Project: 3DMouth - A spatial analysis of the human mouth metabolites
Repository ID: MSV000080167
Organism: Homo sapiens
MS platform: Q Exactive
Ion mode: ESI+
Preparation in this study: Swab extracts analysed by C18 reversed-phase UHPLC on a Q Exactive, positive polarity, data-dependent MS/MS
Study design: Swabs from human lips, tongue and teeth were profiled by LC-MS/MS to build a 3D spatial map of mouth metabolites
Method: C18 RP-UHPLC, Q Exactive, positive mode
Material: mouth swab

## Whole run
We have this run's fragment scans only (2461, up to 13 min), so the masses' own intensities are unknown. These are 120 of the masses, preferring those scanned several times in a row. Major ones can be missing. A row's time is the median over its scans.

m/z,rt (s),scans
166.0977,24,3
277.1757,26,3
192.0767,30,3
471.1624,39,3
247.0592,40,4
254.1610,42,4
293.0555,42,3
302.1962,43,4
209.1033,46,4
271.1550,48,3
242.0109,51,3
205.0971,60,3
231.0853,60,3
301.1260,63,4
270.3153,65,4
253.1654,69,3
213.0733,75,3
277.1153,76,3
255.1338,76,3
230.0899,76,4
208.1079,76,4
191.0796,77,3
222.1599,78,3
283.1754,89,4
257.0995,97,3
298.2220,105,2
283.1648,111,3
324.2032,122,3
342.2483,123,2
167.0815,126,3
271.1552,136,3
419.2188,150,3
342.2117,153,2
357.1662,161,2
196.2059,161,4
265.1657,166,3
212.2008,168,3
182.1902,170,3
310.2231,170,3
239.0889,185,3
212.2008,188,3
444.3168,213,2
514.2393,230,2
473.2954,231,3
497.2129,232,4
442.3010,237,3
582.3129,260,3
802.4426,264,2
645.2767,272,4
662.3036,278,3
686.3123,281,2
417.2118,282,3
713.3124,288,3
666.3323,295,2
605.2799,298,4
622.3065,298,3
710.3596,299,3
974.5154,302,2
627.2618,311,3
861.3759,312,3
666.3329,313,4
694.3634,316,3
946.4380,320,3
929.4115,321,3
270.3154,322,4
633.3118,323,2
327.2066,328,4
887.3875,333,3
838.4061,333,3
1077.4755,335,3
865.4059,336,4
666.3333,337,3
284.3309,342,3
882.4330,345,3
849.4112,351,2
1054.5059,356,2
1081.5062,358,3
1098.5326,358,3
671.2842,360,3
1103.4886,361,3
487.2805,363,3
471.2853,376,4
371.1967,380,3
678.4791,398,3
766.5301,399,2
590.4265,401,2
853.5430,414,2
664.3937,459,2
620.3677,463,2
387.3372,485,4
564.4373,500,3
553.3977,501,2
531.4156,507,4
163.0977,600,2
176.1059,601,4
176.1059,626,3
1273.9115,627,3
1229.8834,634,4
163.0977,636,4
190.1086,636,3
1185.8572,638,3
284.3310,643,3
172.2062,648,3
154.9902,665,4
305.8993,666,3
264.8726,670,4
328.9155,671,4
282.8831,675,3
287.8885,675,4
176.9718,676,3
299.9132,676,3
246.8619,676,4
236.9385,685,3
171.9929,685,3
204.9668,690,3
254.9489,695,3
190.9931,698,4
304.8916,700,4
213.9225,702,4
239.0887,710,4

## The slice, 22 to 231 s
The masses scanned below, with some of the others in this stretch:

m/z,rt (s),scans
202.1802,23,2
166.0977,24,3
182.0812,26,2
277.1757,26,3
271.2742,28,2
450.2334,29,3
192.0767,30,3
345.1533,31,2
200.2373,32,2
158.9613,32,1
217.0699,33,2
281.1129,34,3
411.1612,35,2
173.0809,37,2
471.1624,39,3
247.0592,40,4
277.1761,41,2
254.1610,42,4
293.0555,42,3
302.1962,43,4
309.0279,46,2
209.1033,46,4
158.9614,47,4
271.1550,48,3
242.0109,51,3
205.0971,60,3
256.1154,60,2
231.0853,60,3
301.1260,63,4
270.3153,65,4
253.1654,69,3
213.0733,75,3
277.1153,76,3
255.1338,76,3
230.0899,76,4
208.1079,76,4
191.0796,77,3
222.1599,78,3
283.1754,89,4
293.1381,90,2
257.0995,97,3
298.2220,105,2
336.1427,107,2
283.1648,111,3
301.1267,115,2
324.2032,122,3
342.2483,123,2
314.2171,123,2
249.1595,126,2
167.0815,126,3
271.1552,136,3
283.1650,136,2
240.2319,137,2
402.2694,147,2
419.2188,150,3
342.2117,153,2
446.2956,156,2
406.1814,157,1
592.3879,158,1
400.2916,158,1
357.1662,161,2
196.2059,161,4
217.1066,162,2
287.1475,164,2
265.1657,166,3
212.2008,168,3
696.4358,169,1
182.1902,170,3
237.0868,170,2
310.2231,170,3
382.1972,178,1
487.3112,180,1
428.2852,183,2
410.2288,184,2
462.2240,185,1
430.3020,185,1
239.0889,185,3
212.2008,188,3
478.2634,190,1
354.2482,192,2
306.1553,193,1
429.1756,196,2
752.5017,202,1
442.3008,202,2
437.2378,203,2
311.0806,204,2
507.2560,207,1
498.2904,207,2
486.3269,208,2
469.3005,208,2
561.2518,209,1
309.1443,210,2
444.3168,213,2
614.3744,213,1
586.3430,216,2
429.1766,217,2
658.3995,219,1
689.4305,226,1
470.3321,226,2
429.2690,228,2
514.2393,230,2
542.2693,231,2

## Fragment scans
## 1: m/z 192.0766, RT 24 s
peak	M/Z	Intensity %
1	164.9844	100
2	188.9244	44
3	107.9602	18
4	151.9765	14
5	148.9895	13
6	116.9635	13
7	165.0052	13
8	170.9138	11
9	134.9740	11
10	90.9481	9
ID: Composition C9H10N3O2+; not identified further. This scan alone may not settle the call. Some main peaks are unassigned, so the spectrum may be mixed.

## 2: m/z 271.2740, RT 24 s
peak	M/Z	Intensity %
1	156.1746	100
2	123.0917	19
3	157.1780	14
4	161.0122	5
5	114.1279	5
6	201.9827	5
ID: C16H35N2O+; most likely C16H34N2O as [M+H]+. No structure assigned. Estimated probability 0.84. Class: Carboxylic acids and derivatives.
Assigned peaks:
156.1746 = C10H22N+
114.1279 = C7H16N+

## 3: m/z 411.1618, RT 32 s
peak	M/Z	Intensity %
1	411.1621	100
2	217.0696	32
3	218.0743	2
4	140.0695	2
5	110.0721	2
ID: Tentatively 1,4,7,14,17-pentaoxacyclotricosane-8,13,18,23-tetrone, O=C1CCCCC(=O)OCCOC(=O)CCCCC(=O)OCCOCCO1 (C18H28O9, [M+Na]+). Estimated probability 0.52. Class: Carboxylic acids and derivatives. This ion alone may not settle the call.

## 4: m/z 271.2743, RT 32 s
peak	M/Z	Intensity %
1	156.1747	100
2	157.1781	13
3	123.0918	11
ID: C16H35N2O+; most likely C16H34N2O as [M+H]+. No structure assigned. Estimated probability 0.86. Class: Carboxylic acids and derivatives.
Assigned peaks:
156.1747 = C10H22N+

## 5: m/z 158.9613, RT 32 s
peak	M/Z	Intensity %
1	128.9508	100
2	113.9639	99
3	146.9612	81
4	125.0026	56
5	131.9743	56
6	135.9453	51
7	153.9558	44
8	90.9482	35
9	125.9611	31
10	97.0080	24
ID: Reads as salt cluster ion. Estimated probability 0.80.

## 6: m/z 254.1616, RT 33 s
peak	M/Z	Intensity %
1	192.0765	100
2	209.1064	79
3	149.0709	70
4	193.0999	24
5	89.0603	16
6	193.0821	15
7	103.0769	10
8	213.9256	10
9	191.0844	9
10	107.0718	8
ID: By mass alone: 103.0769 C5H11O2+, 89.0603 C4H9O2+. Possible markers: 89.0603 (polyethylene glycol unit).

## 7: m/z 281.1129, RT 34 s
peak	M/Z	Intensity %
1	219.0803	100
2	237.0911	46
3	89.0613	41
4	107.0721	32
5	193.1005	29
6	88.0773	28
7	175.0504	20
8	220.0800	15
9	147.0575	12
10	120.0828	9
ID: Best ion formula, uncertain: C13H17N2O5+. This scan alone may not settle the call. Some main peaks are unassigned, so the spectrum may be mixed.

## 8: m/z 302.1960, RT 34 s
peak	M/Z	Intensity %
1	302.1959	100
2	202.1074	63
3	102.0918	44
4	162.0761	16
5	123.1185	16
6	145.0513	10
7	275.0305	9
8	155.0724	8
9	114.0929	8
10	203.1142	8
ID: Tentatively CC1(C)CC(O)CC(C)(C)N1CCOC(=O)CCC(=O)O (C15H27NO5, [M+H]+). Estimated probability 0.53.
Assigned peaks:
302.1959 = C15H28NO5+ (precursor)
202.1074 = C9H16NO4+
162.0761 = C6H12NO4+
145.0513 = C6H9O4+
123.1185 = C9H15+
114.0929 = C6H12NO+
102.0918 = C5H12NO+
Structure candidates for C15H27NO5 [M+H]+, most likely first:
CC1(C)CC(O)CC(C)(C)N1CCOC(=O)CCC(=O)O 53%
other 47%

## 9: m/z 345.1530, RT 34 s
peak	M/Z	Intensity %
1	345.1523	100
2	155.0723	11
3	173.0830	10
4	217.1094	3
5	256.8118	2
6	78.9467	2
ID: Composition C14H26NaO8+; not identified further. This ion alone may not settle the call.

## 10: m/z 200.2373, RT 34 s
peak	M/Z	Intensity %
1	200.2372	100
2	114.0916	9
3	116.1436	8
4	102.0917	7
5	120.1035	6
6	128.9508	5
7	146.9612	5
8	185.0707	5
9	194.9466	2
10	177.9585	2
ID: Best ion formula, uncertain: C13H30N+.

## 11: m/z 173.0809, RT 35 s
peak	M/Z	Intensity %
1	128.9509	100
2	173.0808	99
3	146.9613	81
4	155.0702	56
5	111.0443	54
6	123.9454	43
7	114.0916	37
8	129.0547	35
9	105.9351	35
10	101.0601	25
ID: Composition C8H13O4+; not identified further. This scan alone may not settle the call. Some main peaks are unassigned, so the spectrum may be mixed.

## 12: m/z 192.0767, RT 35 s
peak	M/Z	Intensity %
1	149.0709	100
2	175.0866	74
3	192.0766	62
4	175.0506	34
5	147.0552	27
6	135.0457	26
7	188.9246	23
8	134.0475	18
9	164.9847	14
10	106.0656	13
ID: C9H10N3O2+; most likely C9H9N3O2 as [M+H]+. No structure assigned. Estimated probability 0.88.
Assigned peaks:
192.0766 = C9H10N3O2+ (precursor)
175.0506 = C9H7N2O2+
149.0709 = C8H9N2O+
147.0552 = C8H7N2O+
135.0457 = C8H7O2+
106.0656 = C7H8N+

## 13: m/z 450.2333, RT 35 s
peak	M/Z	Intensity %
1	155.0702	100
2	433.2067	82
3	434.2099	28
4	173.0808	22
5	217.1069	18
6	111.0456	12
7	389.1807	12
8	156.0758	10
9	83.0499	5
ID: Likely 1,4,7,14,17,20-hexaoxacyclohexacosane-8,13,21,26-tetrone, O=C1CCCCC(=O)OCCOCCOC(=O)CCCCC(=O)OCCOCCO1 (C20H32O10, [M+NH4]+). Estimated probability 0.74. Class: Carboxylic acids and derivatives.
Assigned peaks:
433.2067 = C20H33O10+
389.1807 = C18H29O9+
217.1069 = C10H17O5+
111.0456 = C6H7O2+
83.0499 = C5H7O+
Structure candidates for C20H32O10 [M+NH4]+, most likely first:
1,4,7,14,17,20-hexaoxacyclohexacosane-8,13,21,26-tetrone, O=C1CCCCC(=O)OCCOCCOC(=O)CCCCC(=O)OCCOCCO1 74%
other 26%

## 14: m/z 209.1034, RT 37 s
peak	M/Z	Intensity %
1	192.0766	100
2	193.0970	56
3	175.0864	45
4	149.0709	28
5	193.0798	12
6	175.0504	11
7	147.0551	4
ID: C9H13N4O2+; most likely C9H12N4O2 as [M+H]+. No structure assigned. Estimated probability 0.72.
Assigned peaks:
192.0766 = C9H10N3O2+
149.0709 = C8H9N2O+
147.0551 = C8H7N2O+
Structure candidates for C9H12N4O2 [M+H]+, most likely first:
[3-(carbamoylamino)-4-methylphenyl]urea, Cc1ccc(NC(N)=O)cc1NC(N)=O 41%
[3-(carbamoylamino)-2-methylphenyl]urea, Cc1c(NC(N)=O)cccc1NC(N)=O 3%
other 56%

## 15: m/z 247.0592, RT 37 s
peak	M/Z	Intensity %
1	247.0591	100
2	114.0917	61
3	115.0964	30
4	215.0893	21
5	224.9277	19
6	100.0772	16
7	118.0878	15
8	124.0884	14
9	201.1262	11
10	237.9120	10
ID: Best ion formula, uncertain: C9H12KN4O2+. This ion alone may not settle the call.

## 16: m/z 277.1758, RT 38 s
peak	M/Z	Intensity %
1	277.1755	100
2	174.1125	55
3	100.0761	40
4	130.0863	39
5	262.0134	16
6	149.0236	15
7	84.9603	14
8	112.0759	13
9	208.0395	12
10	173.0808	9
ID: C12H25N2O5+; most likely C12H24N2O5 as [M+H]+. No structure assigned. This scan alone may not settle the call. Estimated probability 0.78.
Assigned peaks:
277.1755 = C12H25N2O5+ (precursor)
174.1125 = C8H16NO3+
149.0236 = C8H5O3+
130.0863 = C6H12NO2+
112.0759 = C6H10NO+
100.0761 = C5H10NO+
Structure candidates for C12H24N2O5 [M+H]+, most likely first:
[O-][N+]1(CCOCC[N+]2([O-])CCOCC2)CCOCC1 (in silico) 12%
4-[2-(2-morpholin-4-yloxyethoxy)ethoxy]morpholine, C(CON1CCOCC1)OCCON1CCOCC1 3%
other 85%

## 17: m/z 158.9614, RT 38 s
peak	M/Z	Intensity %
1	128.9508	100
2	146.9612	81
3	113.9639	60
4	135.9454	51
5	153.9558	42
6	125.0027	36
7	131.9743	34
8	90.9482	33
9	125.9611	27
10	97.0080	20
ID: Reads as salt cluster ion. Estimated probability 0.80.

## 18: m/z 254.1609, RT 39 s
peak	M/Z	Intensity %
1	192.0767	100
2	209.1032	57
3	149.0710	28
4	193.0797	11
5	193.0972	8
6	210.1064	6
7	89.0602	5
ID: Mass differences fit C2H7N to 209.1032. By mass alone: 89.0602 C4H9O2+.

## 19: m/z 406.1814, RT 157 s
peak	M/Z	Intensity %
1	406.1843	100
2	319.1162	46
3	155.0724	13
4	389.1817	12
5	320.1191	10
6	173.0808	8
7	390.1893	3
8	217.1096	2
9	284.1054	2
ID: Best ion formula, uncertain: C19H29NNaO7+. This ion alone may not settle the call. Estimated probability 0.62.

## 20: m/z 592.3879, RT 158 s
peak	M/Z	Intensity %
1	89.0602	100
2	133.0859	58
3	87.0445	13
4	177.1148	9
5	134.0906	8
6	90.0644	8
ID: C26H58NO13+; most likely C26H54O13 as [M+NH4]+. No structure assigned. Estimated probability 0.75. Class: Organooxygen compounds.
Assigned peaks:
89.0602 = C4H9O2+
87.0445 = C4H7O2+
Structure candidates for C26H54O13 [M+NH4]+, most likely first:
CCOCCOCCOCCOCCOCCOCCOCCOCCOCCOCCOCCOCCO 43%
OCCOCCOCCOCCOCCOCCCCOCCOCCOCCOCCOCCOCCO 5%
other 52%

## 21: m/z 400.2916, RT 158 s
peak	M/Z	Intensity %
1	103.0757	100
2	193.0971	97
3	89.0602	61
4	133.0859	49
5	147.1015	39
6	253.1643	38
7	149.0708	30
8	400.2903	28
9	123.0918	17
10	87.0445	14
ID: Formula candidates: C19H38N5O4+ 0.16. By mass alone: 123.0918 C7H11N2+, 89.0602 C4H9O2+, 87.0445 C4H7O2+. Possible markers: 89.0602 (polyethylene glycol unit).

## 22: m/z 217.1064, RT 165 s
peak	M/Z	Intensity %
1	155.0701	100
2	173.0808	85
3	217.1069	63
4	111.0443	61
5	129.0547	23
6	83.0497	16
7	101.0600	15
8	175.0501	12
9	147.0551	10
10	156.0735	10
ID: Best ion formula, uncertain: C6H13N6O3+. May be an in-source fragment.

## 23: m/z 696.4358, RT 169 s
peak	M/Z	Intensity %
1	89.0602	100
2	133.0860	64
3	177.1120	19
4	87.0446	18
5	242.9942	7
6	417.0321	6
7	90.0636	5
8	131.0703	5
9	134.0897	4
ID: Likely HO-PEG15-OH, OCCOCCOCCOCCOCCOCCOCCOCCOCCOCCOCCOCCOCCOCCOCCO (C30H62O16, [M+NH4]+). Estimated probability 0.88. Class: Organooxygen compounds.
Assigned peaks:
177.1120 = C8H17O4+ (piece *CCOCCOCCOCCO)
131.0703 = C6H11O3+
89.0602 = C4H9O2+ (piece *CCOCCO)
87.0446 = C4H7O2+
Structure candidates for C30H62O16 [M+NH4]+, most likely first:
HO-PEG15-OH, OCCOCCOCCOCCOCCOCCOCCOCCOCCOCCOCCOCCOCCOCCOCCO 88%
other 12%

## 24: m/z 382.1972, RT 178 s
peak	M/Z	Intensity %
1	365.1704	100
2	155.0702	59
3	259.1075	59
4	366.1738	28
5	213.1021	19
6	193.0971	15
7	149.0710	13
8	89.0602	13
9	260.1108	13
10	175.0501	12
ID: Best ion formula, uncertain: C18H28N3O6+. Estimated probability 0.75.
Assigned peaks:
365.1704 = C18H25N2O6+
193.0971 = C10H13N2O2+
175.0501 = C9H7N2O2+
149.0710 = C8H9N2O+
89.0602 = C4H9O2+

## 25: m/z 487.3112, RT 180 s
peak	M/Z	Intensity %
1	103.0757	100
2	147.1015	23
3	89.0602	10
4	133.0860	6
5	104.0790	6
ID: Tentatively COCCOCCOCCOCCOCCOCCOCCOCCOCCOCCOC (C22H46O11, [M+H]+). Estimated probability 0.60. Class: Organooxygen compounds.
Assigned peaks:
147.1015 = C7H15O3+
103.0757 = C5H11O2+
89.0602 = C4H9O2+
Structure candidates for C22H46O11 [M+H]+, most likely first:
COCCOCCOCCOCCOCCOCCOCCOCCOCCOCCOC 60%
COCCOCCOCCOCCOCC(CO)COCCOCCOCCOCCOC 3%
other 37%

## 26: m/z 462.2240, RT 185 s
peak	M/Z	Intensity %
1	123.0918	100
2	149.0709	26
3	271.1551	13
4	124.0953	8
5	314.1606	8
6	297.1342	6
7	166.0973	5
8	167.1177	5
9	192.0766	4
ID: Formula candidates: C23H32N3O7+ 0.14. By mass alone: 123.0918 C7H11N2+.

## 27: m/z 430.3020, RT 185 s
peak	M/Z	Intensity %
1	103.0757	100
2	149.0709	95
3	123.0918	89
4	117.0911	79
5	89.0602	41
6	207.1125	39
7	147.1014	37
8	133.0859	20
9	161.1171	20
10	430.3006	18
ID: C19H44NO9+; most likely C19H40O9 as [M+NH4]+. No structure assigned. Estimated probability 0.77.
Assigned peaks:
430.3006 = C19H44NO9+ (precursor)
161.1171 = C8H17O3+
147.1014 = C7H15O3+
117.0911 = C6H13O2+
103.0757 = C5H11O2+
89.0602 = C4H9O2+

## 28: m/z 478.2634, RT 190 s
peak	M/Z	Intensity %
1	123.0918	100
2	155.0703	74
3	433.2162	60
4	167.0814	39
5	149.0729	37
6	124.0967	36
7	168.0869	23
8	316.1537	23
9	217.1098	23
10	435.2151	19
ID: Best ion formula, uncertain: C22H40NO10+. This ion alone may not settle the call. Some main peaks are unassigned, so the spectrum may be mixed.

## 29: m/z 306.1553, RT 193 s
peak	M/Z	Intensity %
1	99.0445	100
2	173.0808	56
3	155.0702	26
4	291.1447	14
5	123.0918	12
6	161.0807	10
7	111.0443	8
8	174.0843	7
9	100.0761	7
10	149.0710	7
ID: Best ion formula, uncertain: C13H24NO7+. This ion alone may not settle the call. Estimated probability 0.82.
Assigned peaks:
161.0807 = C7H13O4+
111.0443 = C6H7O2+
99.0445 = C5H7O2+

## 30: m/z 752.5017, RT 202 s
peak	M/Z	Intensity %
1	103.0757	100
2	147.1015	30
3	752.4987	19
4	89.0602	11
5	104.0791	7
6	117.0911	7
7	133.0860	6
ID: C34H74NO16+; most likely C34H70O16 as [M+NH4]+. No structure assigned. Estimated probability 0.80. Class: Organooxygen compounds.
Assigned peaks:
752.4987 = C34H74NO16+ (precursor)
147.1015 = C7H15O3+
117.0911 = C6H13O2+
103.0757 = C5H11O2+
89.0602 = C4H9O2+
Structure candidates for C34H70O16 [M+NH4]+, most likely first:
CCCOCCOCCOCCOCCOCCOCCOCCOCCOCCOCCOCCOCCOCCOCCOCCOC 13%
COCCOCCOCCOCCOCCOCCOCCOCCOCCOCCOCCOCCOCCOCCOCCOC(C)C (in silico) 5%
other 82%

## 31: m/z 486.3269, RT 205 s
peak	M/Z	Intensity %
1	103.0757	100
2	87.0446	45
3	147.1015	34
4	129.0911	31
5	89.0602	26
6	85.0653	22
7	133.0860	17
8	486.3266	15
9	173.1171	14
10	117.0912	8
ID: Tentatively C=CCOCCOCCOCCOCCOCCOCCOCCOCCOCCOC (C22H44O10, [M+NH4]+). Estimated probability 0.61. Class: Organooxygen compounds.
Assigned peaks:
486.3266 = C22H48NO10+ (precursor)
173.1171 = C9H17O3+
147.1015 = C7H15O3+
129.0911 = C7H13O2+
117.0912 = C6H13O2+
103.0757 = C5H11O2+
89.0602 = C4H9O2+
87.0446 = C4H7O2+
85.0653 = C5H9O+
Structure candidates for C22H44O10 [M+NH4]+, most likely first:
C=CCOCCOCCOCCOCCOCCOCCOCCOCCOCCOC 61%
other 39%

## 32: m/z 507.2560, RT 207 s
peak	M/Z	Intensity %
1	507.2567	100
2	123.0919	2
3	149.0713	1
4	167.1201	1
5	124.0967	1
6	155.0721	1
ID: Elutes with scan 31, and together they fit one molecule, C22H44O10, as [M+NH4]+ there and [M+K]+ here. That would make the ion C22H44KO10+.

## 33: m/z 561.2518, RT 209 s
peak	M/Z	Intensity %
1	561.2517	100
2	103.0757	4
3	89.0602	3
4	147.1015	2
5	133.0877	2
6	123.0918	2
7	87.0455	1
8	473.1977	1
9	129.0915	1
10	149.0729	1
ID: C24H42NaO13+; most likely C24H42O13 as [M+Na]+. No structure assigned. This ion alone may not settle the call. Estimated probability 0.72.
Assigned peaks:
561.2517 = C24H42NaO13+ (precursor)
473.1977 = C20H34NaO11+
147.1015 = C7H15O3+
129.0915 = C7H13O2+
103.0757 = C5H11O2+
89.0602 = C4H9O2+
87.0455 = C4H7O2+

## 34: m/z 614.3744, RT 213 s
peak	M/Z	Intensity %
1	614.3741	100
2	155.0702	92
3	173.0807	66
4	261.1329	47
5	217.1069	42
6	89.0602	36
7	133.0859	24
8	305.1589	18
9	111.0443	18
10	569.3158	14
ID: Mass differences fit C2H7N to 569.3158. By mass alone: 89.0602 C4H9O2+. Possible markers: 89.0602 (polyethylene glycol unit).

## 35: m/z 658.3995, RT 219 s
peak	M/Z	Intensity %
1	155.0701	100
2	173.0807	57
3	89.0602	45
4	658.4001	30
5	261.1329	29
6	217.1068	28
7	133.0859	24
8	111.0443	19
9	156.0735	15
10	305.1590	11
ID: Best ion formula, uncertain: C30H60NO14+. Estimated probability 0.53.
Assigned peaks:
658.4001 = C30H60NO14+ (precursor)
305.1590 = C14H25O7+
261.1329 = C12H21O6+
217.1068 = C10H17O5+
111.0443 = C6H7O2+
89.0602 = C4H9O2+

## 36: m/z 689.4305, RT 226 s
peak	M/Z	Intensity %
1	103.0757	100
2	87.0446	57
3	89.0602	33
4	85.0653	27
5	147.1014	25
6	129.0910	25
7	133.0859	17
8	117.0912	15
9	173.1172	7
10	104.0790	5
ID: Best ion formula, uncertain: C32H65O15+. Estimated probability 0.86.
Assigned peaks:
173.1172 = C9H17O3+
147.1014 = C7H15O3+
129.0910 = C7H13O2+
117.0912 = C6H13O2+
103.0757 = C5H11O2+
89.0602 = C4H9O2+
87.0446 = C4H7O2+
85.0653 = C5H9O+

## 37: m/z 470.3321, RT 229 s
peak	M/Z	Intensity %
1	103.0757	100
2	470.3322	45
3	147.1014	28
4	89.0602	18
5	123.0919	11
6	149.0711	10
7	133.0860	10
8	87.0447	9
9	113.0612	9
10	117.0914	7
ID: Best ion formula, uncertain: C22H48NO9+. This ion alone may not settle the call. Estimated probability 0.58.
Assigned peaks:
470.3322 = C22H48NO9+ (precursor)
147.1014 = C7H15O3+
117.0914 = C6H13O2+
113.0612 = C6H9O2+
103.0757 = C5H11O2+
89.0602 = C4H9O2+
87.0447 = C4H7O2+

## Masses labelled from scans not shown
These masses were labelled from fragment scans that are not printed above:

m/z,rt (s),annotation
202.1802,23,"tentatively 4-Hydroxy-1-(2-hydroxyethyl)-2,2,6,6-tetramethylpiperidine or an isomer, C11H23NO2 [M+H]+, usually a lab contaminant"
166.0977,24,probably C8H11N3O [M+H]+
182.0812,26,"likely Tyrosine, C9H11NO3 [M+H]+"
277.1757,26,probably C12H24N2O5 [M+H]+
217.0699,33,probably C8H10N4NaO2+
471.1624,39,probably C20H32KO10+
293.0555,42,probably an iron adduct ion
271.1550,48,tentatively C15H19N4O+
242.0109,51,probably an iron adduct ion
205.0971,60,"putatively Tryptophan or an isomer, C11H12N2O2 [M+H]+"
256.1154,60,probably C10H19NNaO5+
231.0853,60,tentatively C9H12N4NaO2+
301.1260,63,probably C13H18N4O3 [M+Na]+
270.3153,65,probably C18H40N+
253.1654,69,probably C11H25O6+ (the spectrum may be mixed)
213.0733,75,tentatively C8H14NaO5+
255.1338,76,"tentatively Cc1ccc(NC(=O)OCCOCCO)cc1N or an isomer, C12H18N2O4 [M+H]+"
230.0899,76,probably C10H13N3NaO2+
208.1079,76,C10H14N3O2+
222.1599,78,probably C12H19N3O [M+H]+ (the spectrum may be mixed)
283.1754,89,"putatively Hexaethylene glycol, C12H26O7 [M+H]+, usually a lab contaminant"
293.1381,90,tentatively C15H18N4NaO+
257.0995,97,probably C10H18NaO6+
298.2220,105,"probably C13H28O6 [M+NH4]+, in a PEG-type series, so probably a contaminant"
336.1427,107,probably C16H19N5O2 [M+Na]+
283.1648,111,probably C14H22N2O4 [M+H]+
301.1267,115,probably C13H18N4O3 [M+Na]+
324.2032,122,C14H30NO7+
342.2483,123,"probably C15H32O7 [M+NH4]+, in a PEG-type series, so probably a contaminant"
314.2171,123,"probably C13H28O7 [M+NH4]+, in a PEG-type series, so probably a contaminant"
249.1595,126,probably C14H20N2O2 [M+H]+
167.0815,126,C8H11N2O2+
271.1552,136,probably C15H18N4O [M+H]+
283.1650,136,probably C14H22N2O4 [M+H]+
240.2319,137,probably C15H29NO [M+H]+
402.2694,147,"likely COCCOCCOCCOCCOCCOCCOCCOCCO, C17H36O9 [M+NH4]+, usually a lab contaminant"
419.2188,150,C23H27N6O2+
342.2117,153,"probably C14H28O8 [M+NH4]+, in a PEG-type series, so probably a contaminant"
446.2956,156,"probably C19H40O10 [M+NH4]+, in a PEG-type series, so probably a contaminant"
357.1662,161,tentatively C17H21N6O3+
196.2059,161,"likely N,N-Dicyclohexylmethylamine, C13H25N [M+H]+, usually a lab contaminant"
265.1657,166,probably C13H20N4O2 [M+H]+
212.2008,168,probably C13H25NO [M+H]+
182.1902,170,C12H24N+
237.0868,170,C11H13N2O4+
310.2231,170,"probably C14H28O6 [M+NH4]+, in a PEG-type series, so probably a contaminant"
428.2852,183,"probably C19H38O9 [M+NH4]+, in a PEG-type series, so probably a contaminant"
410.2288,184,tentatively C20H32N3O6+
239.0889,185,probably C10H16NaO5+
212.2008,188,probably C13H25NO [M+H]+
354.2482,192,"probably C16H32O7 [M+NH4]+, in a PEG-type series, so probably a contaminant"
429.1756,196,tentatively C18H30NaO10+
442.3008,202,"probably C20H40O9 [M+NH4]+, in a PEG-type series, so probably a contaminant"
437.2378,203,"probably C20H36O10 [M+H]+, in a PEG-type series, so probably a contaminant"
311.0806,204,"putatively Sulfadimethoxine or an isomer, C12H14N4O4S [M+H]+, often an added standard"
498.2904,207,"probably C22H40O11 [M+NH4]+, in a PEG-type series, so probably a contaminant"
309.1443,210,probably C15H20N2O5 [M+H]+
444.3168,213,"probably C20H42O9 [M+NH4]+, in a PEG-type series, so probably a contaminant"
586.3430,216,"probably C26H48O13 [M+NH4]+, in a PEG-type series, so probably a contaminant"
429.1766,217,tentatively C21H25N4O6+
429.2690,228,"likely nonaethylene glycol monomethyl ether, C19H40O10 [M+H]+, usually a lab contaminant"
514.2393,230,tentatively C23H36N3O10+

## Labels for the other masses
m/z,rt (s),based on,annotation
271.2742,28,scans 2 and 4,probably C16H34N2O [M+H]+
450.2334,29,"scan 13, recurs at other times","likely 1,4,7,14,17,20-hexaoxacyclohexacosane-8,13,21,26-tetrone, C20H32O10 [M+NH4]+, usually a lab contaminant (perhaps background, or a peak's tail)"
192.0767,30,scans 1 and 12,probably C9H9N3O2 [M+H]+
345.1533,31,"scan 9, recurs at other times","probably C14H26NaO8+ (perhaps background, or a peak's tail)"
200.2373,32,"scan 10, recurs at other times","tentatively C13H30N+ (perhaps background, or a peak's tail)"
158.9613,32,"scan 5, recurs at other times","probably a salt cluster ion (perhaps background, or a peak's tail)"
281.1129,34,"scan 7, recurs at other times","tentatively C13H17N2O5+ (the spectrum may be mixed) (perhaps background, or a peak's tail)"
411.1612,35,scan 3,"tentatively 1,4,7,14,17-pentaoxacyclotricosane-8,13,18,23-tetrone, C18H28O9 [M+Na]+, usually a lab contaminant"
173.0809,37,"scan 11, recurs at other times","probably C8H13O4+ (the spectrum may be mixed) (perhaps background, or a peak's tail)"
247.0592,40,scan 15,tentatively C9H12KN4O2+
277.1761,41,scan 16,probably C12H24N2O5 [M+H]+
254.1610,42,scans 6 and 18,unassigned
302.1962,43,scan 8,"tentatively CC1(C)CC(O)CC(C)(C)N1CCOC(=O)CCC(=O)O, C15H27NO5 [M+H]+, usually a lab contaminant"
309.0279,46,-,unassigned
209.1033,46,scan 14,probably C9H12N4O2 [M+H]+
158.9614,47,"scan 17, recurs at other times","probably a salt cluster ion (perhaps background, or a peak's tail)"
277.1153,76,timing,probably [M+Na]+ of the molecule that gives 255.1338 (tentatively Cc1ccc(NC(=O)OCCOCCO)cc1N or an isomer)
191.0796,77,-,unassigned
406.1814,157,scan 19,tentatively C19H29NNaO7+
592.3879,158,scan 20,probably C26H54O13 [M+NH4]+
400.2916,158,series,"probably a PEG-type polymer or detergent, one of a series with steps of C2H4O"
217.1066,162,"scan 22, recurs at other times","tentatively C6H13N6O3+ (perhaps background, or a peak's tail)"
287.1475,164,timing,probably [M+Na]+ of the molecule that gives 265.1657 (C13H20N4O2)
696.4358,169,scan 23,"likely HO-PEG15-OH, C30H62O16 [M+NH4]+, usually a lab contaminant"
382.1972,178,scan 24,tentatively C18H28N3O6+
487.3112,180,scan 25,"tentatively COCCOCCOCCOCCOCCOCCOCCOCCOCCOCCOC, C22H46O11 [M+H]+, usually a lab contaminant"
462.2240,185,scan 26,unassigned
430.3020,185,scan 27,probably C19H40O9 [M+NH4]+
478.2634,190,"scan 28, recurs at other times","tentatively C22H40NO10+ (the spectrum may be mixed) (perhaps background, or a peak's tail)"
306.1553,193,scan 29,tentatively C13H24NO7+
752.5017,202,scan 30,"probably C34H70O16 [M+NH4]+, in a PEG-type series, so probably a contaminant"
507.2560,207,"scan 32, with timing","probably [M+K]+ of the molecule that gives 486.3269 (tentatively C=CCOCCOCCOCCOCCOCCOCCOCCOCCOCCOC), usually a lab contaminant"
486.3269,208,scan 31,"tentatively C=CCOCCOCCOCCOCCOCCOCCOCCOCCOCCOC, C22H44O10 [M+NH4]+, usually a lab contaminant"
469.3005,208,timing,"probably [M+H]+ of the molecule that gives 486.3269 (tentatively C=CCOCCOCCOCCOCCOCCOCCOCCOCCOCCOC), usually a lab contaminant"
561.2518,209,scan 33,probably C24H42O13 [M+Na]+
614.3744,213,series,"probably a PEG-type polymer or detergent, one of a series with steps of C2H4O"
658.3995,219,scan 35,"tentatively C30H60NO14+, in a PEG-type series, so probably a contaminant"
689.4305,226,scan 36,"tentatively C32H65O15+, in a PEG-type series, so probably a contaminant"
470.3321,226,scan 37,"tentatively C22H48NO9+, in a PEG-type series, so probably a contaminant"
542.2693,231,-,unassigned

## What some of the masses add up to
- At 76 s, 2 masses probably come from one molecule, tentatively Cc1ccc(NC(=O)OCCOCCO)cc1N or an isomer (C12H18N2O4): 255.1338 [M+H]+ and 277.1153 [M+Na]+.
- At 166 s, 2 masses probably come from one molecule, C13H20N4O2: 265.1657 [M+H]+ and 287.1475 [M+Na]+.
- At 208 s, 3 masses probably come from one molecule, tentatively C=CCOCCOCCOCCOCCOCCOCCOCCOCCOCCOC (C22H44O10), usually a lab contaminant: 486.3269 [M+NH4]+, 469.3005 [M+H]+ and 507.2560 [M+K]+.